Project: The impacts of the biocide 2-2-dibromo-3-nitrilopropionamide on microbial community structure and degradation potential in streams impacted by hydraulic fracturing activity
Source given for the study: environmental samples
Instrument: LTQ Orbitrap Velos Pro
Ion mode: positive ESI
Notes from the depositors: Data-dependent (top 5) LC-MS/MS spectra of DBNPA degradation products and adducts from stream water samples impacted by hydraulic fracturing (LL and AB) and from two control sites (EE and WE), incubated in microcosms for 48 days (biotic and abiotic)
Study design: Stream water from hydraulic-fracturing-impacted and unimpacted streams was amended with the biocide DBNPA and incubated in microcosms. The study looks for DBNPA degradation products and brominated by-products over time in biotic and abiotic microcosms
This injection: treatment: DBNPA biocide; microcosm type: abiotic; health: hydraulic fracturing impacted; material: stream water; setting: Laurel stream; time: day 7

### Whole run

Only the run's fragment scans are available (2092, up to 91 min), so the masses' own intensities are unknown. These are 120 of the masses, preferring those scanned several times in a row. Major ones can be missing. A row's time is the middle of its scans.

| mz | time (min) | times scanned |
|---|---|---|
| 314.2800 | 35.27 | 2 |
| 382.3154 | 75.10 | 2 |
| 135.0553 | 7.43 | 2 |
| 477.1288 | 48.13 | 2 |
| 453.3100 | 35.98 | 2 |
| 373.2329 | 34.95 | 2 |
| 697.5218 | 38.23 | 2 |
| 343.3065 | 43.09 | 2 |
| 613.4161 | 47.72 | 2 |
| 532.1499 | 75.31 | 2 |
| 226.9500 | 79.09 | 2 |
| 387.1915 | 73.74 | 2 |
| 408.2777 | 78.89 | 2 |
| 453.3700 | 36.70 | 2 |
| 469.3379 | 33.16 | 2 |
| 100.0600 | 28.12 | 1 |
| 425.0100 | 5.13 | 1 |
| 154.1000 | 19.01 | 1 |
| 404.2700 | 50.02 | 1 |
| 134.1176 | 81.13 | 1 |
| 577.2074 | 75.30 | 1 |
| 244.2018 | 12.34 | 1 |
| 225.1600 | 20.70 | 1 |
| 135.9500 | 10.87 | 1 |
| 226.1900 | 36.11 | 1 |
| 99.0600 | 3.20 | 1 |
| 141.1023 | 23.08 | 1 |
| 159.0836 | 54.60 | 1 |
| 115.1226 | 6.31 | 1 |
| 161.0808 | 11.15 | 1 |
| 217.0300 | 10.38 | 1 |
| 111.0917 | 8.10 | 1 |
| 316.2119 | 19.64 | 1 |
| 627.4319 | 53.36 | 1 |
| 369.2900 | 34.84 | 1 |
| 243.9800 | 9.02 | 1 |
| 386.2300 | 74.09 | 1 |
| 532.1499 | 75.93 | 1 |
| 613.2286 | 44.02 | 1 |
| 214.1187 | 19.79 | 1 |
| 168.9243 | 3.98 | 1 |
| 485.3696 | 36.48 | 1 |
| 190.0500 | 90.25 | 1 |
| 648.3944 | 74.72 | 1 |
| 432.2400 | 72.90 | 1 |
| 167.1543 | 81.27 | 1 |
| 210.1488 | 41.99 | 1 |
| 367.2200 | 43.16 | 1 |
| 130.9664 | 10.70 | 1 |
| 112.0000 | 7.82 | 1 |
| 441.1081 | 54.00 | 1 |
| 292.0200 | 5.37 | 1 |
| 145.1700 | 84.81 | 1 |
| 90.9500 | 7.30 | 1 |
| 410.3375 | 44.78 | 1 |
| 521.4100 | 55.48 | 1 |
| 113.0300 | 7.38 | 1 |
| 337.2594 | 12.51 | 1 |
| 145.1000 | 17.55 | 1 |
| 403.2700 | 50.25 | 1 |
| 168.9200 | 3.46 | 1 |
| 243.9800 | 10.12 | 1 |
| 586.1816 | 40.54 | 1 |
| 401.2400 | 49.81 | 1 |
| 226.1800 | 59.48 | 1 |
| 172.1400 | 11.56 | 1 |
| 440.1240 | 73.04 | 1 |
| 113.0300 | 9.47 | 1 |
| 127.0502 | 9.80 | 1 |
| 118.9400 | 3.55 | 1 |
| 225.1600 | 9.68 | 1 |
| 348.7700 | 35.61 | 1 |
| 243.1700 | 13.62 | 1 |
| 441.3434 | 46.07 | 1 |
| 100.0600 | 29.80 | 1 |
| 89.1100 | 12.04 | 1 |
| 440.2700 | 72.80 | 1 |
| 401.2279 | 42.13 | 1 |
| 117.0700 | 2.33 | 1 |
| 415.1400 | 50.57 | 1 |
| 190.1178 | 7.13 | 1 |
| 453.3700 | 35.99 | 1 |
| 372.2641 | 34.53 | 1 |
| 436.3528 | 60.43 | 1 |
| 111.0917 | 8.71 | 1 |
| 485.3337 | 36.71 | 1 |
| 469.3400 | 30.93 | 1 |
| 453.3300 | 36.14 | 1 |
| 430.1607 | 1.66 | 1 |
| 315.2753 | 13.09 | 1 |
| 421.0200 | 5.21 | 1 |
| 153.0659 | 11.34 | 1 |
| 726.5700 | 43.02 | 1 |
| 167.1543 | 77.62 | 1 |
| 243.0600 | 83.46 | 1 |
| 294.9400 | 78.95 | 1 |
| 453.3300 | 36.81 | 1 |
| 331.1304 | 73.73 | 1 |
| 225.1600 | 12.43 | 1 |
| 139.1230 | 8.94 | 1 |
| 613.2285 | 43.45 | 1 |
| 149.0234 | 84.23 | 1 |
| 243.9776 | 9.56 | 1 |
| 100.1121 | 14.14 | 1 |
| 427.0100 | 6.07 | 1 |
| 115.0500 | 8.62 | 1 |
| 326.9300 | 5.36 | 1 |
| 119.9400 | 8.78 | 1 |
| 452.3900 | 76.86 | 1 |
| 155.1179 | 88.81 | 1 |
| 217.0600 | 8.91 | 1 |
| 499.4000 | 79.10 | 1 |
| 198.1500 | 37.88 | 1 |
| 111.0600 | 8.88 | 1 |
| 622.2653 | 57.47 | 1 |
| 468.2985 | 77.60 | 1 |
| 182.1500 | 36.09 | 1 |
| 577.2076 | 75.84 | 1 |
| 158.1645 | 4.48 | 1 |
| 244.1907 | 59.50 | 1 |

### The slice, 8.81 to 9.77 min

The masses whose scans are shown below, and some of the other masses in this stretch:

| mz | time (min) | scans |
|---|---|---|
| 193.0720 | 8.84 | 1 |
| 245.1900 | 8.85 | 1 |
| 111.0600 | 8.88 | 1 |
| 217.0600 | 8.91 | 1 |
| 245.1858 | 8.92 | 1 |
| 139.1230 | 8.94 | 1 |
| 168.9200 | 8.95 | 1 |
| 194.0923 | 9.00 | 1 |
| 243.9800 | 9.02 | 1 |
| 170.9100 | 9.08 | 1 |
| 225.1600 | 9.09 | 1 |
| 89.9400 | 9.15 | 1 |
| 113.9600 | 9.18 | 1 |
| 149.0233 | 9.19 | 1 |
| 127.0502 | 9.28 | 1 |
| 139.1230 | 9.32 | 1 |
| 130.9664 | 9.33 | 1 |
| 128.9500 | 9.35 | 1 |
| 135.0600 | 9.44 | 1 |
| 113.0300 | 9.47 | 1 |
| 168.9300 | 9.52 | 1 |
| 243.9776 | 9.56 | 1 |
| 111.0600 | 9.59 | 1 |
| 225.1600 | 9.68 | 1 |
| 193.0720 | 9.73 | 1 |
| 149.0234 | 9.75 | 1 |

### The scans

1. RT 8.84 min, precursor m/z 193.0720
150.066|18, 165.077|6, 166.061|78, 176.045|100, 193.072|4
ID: Likely formula C8H8N4O2 ([M+H]+, ion C8H9N4O2+).
Peak formulas, by exact mass:
- 150.066 = C7H8N3O+ loss of HNCO
- 165.077 = C7H9N4O+ loss of CO
- 166.061 = C7H8N3O2+ loss of HCN
- 176.045 = C8H6N3O2+ loss of NH3
- 193.072 = precursor

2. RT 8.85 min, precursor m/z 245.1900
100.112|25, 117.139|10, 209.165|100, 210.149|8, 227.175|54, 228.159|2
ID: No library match. No confident formula.

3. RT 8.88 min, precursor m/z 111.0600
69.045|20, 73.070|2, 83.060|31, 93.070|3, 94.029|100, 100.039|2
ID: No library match. No confident formula.

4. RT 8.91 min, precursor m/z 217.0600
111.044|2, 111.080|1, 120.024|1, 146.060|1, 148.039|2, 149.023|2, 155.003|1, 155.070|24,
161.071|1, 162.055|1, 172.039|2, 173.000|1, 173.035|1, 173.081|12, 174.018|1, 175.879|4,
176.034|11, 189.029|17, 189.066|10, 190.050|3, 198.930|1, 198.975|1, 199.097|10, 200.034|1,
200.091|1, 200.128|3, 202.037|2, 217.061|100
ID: Ion formula probably C11H9N2O3+. This spectrum alone may not be enough to confirm it.

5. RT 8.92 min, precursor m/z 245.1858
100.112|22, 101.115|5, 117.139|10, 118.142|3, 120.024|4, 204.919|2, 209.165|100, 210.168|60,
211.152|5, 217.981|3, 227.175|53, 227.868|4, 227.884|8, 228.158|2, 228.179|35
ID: Ion formula probably C12H25N2O3+.
Peak formulas, by exact mass:
- 100.112 = C6H14N+
- 117.139 = C6H17N2+
- 209.165 = C12H21N2O+ loss of 2 H2O
- 227.175 = C12H23N2O2+ loss of H2O
Ranked candidates for C12H24N2O3 [M+H]+:
- 6-(6-aminohexylamino)-6-oxohexanoic acid, NCCCCCCNC(=O)CCCCC(=O)O (in silico) 16%
- other 84%

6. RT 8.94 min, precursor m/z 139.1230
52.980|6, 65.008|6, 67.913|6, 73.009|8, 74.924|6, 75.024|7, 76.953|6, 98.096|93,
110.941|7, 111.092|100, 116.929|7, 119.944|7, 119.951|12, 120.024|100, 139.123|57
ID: Composition C8H15N2+; not identified further.
Peak formulas, by exact mass:
- 98.096 = C6H12N+ loss of C2H3N
- 111.092 = C6H11N2+ loss of C2H4
- 139.123 = precursor

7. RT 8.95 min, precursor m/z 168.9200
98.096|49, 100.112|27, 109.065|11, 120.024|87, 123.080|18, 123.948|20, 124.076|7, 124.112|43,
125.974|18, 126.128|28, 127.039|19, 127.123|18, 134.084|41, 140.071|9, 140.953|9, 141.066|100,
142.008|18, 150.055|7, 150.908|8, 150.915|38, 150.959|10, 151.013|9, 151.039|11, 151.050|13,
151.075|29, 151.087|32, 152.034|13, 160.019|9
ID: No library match. No confident formula.

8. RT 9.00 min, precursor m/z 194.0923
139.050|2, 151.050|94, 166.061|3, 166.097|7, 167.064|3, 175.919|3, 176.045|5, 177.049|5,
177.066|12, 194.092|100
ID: Ion formula probably C9H12N3O2+.
Peak formulas, by exact mass:
- 151.050 = C7H7N2O2+ loss of C2H5N
- 166.097 = C8H12N3O+ loss of CO
- 177.066 = C9H9N2O2+ loss of NH3
- 194.092 = precursor

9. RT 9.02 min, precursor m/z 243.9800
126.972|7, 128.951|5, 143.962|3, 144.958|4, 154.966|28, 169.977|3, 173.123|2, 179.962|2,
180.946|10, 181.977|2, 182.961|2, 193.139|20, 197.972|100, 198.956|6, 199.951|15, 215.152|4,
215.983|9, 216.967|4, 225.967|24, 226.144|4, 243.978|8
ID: Likely inorganic or metal-containing ion.

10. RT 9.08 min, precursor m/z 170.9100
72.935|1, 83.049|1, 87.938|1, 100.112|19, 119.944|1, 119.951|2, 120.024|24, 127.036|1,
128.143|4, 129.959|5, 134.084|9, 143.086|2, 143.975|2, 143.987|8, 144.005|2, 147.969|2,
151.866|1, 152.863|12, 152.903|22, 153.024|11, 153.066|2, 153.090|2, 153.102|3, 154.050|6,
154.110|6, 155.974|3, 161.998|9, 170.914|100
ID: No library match. No confident formula.

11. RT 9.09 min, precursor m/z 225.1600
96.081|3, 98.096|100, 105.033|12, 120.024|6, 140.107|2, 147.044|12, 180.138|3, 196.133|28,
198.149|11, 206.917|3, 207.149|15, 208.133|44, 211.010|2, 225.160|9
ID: Composition C12H21N2O2+; not identified further.
Peak formulas, by exact mass:
- 98.096 = C6H12N+
- 105.033 = C7H5O+
- 196.133 = C11H18NO2+ loss of CH3N
- 198.149 = C11H20NO2+ loss of HCN
- 207.149 = C12H19N2O+ loss of H2O
- 208.133 = C12H18NO2+ loss of NH3
- 225.160 = precursor

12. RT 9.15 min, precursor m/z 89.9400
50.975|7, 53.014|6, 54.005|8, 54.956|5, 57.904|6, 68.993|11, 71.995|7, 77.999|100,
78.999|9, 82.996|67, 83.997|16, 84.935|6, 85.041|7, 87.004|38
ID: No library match. No confident formula.

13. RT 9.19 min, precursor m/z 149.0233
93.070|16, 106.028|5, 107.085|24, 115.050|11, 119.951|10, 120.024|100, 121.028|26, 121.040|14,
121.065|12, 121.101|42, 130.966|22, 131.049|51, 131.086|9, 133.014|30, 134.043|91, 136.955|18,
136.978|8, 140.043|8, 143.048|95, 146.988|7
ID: Ion formula probably C8H5O3+. This spectrum alone may not be enough to confirm it. Some main peaks are unassigned, so the spectrum may be mixed.

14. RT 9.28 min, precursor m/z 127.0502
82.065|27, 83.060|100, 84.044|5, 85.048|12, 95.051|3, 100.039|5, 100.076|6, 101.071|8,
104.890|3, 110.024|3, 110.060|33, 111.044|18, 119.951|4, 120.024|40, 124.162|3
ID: Likely formula C5H6N2O2 ([M+H]+, ion C5H7N2O2+). Some main peaks are unassigned, so the spectrum may be mixed.

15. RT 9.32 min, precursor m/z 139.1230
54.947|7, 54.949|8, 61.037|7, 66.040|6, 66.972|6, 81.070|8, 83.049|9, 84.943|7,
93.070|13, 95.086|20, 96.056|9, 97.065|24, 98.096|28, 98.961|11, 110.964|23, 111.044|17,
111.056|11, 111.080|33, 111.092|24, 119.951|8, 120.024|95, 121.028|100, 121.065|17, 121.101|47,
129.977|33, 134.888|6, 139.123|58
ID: Ion formula probably C8H15N2+. Some main peaks are unassigned, so the spectrum may be mixed.

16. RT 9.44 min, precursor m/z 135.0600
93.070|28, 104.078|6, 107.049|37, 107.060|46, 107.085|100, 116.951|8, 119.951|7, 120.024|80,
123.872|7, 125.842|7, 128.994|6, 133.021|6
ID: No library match. No confident formula.

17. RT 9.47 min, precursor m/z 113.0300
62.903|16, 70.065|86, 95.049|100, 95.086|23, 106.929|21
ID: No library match. No confident formula.

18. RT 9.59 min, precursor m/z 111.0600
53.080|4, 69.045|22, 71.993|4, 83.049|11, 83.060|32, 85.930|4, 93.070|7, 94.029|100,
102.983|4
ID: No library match. No confident formula.

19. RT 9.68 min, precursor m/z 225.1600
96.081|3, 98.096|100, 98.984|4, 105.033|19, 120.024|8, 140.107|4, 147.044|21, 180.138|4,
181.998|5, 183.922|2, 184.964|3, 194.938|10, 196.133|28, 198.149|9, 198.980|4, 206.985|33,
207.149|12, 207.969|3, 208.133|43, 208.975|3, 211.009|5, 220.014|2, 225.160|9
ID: Likely formula C12H20N2O2 ([M+H]+, ion C12H21N2O2+).
Peak formulas, by exact mass:
- 98.096 = C6H12N+
- 105.033 = C7H5O+
- 140.107 = C8H14NO+ loss of C4H7NO
- 196.133 = C11H18NO2+ loss of CH3N
- 198.149 = C11H20NO2+ loss of HCN
- 207.149 = C12H19N2O+ loss of H2O
- 208.133 = C12H18NO2+ loss of NH3
- 225.160 = precursor

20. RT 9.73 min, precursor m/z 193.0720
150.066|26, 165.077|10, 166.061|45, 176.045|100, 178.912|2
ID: Likely formula C8H8N4O2 ([M+H]+, ion C8H9N4O2+).
Peak formulas, by exact mass:
- 150.066 = C7H8N3O+ loss of HNCO
- 165.077 = C7H9N4O+ loss of CO
- 166.061 = C7H8N3O2+ loss of HCN
- 176.045 = C8H6N3O2+ loss of NH3

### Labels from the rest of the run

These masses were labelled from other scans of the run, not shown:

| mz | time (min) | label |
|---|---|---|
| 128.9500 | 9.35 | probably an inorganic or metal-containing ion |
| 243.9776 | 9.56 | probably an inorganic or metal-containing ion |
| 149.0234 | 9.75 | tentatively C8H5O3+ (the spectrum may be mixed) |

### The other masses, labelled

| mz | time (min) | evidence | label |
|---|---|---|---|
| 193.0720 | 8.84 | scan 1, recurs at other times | probably C8H8N4O2 [M+H]+ (perhaps background, or a peak's tail) |
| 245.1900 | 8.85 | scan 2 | unknown |
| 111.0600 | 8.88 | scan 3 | unknown |
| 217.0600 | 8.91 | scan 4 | tentatively C11H9N2O3+ |
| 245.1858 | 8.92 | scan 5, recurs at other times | tentatively C12H25N2O3+ (perhaps background, or a peak's tail) |
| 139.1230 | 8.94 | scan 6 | C8H15N2+ |
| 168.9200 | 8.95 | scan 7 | unknown |
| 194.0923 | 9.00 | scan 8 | tentatively C9H12N3O2+ |
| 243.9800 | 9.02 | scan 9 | probably an inorganic or metal-containing ion |
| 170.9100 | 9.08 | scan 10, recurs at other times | unknown (perhaps background, or a peak's tail) |
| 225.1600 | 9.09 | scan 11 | C12H21N2O2+ |
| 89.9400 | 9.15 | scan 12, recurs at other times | unknown (perhaps background, or a peak's tail) |
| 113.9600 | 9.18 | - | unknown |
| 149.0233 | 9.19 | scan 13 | tentatively C8H5O3+ (the spectrum may be mixed) |
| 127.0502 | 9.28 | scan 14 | probably C5H6N2O2 [M+H]+ (the spectrum may be mixed) |
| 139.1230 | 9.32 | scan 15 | tentatively C8H15N2+ (the spectrum may be mixed) |
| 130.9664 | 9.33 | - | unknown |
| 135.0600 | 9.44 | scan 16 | unknown |
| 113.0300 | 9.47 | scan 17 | unknown |
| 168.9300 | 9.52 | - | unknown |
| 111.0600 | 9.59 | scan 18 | unknown |
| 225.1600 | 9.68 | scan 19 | probably C12H20N2O2 [M+H]+ |
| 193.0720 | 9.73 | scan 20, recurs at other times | probably C8H8N4O2 [M+H]+ (perhaps background, or a peak's tail) |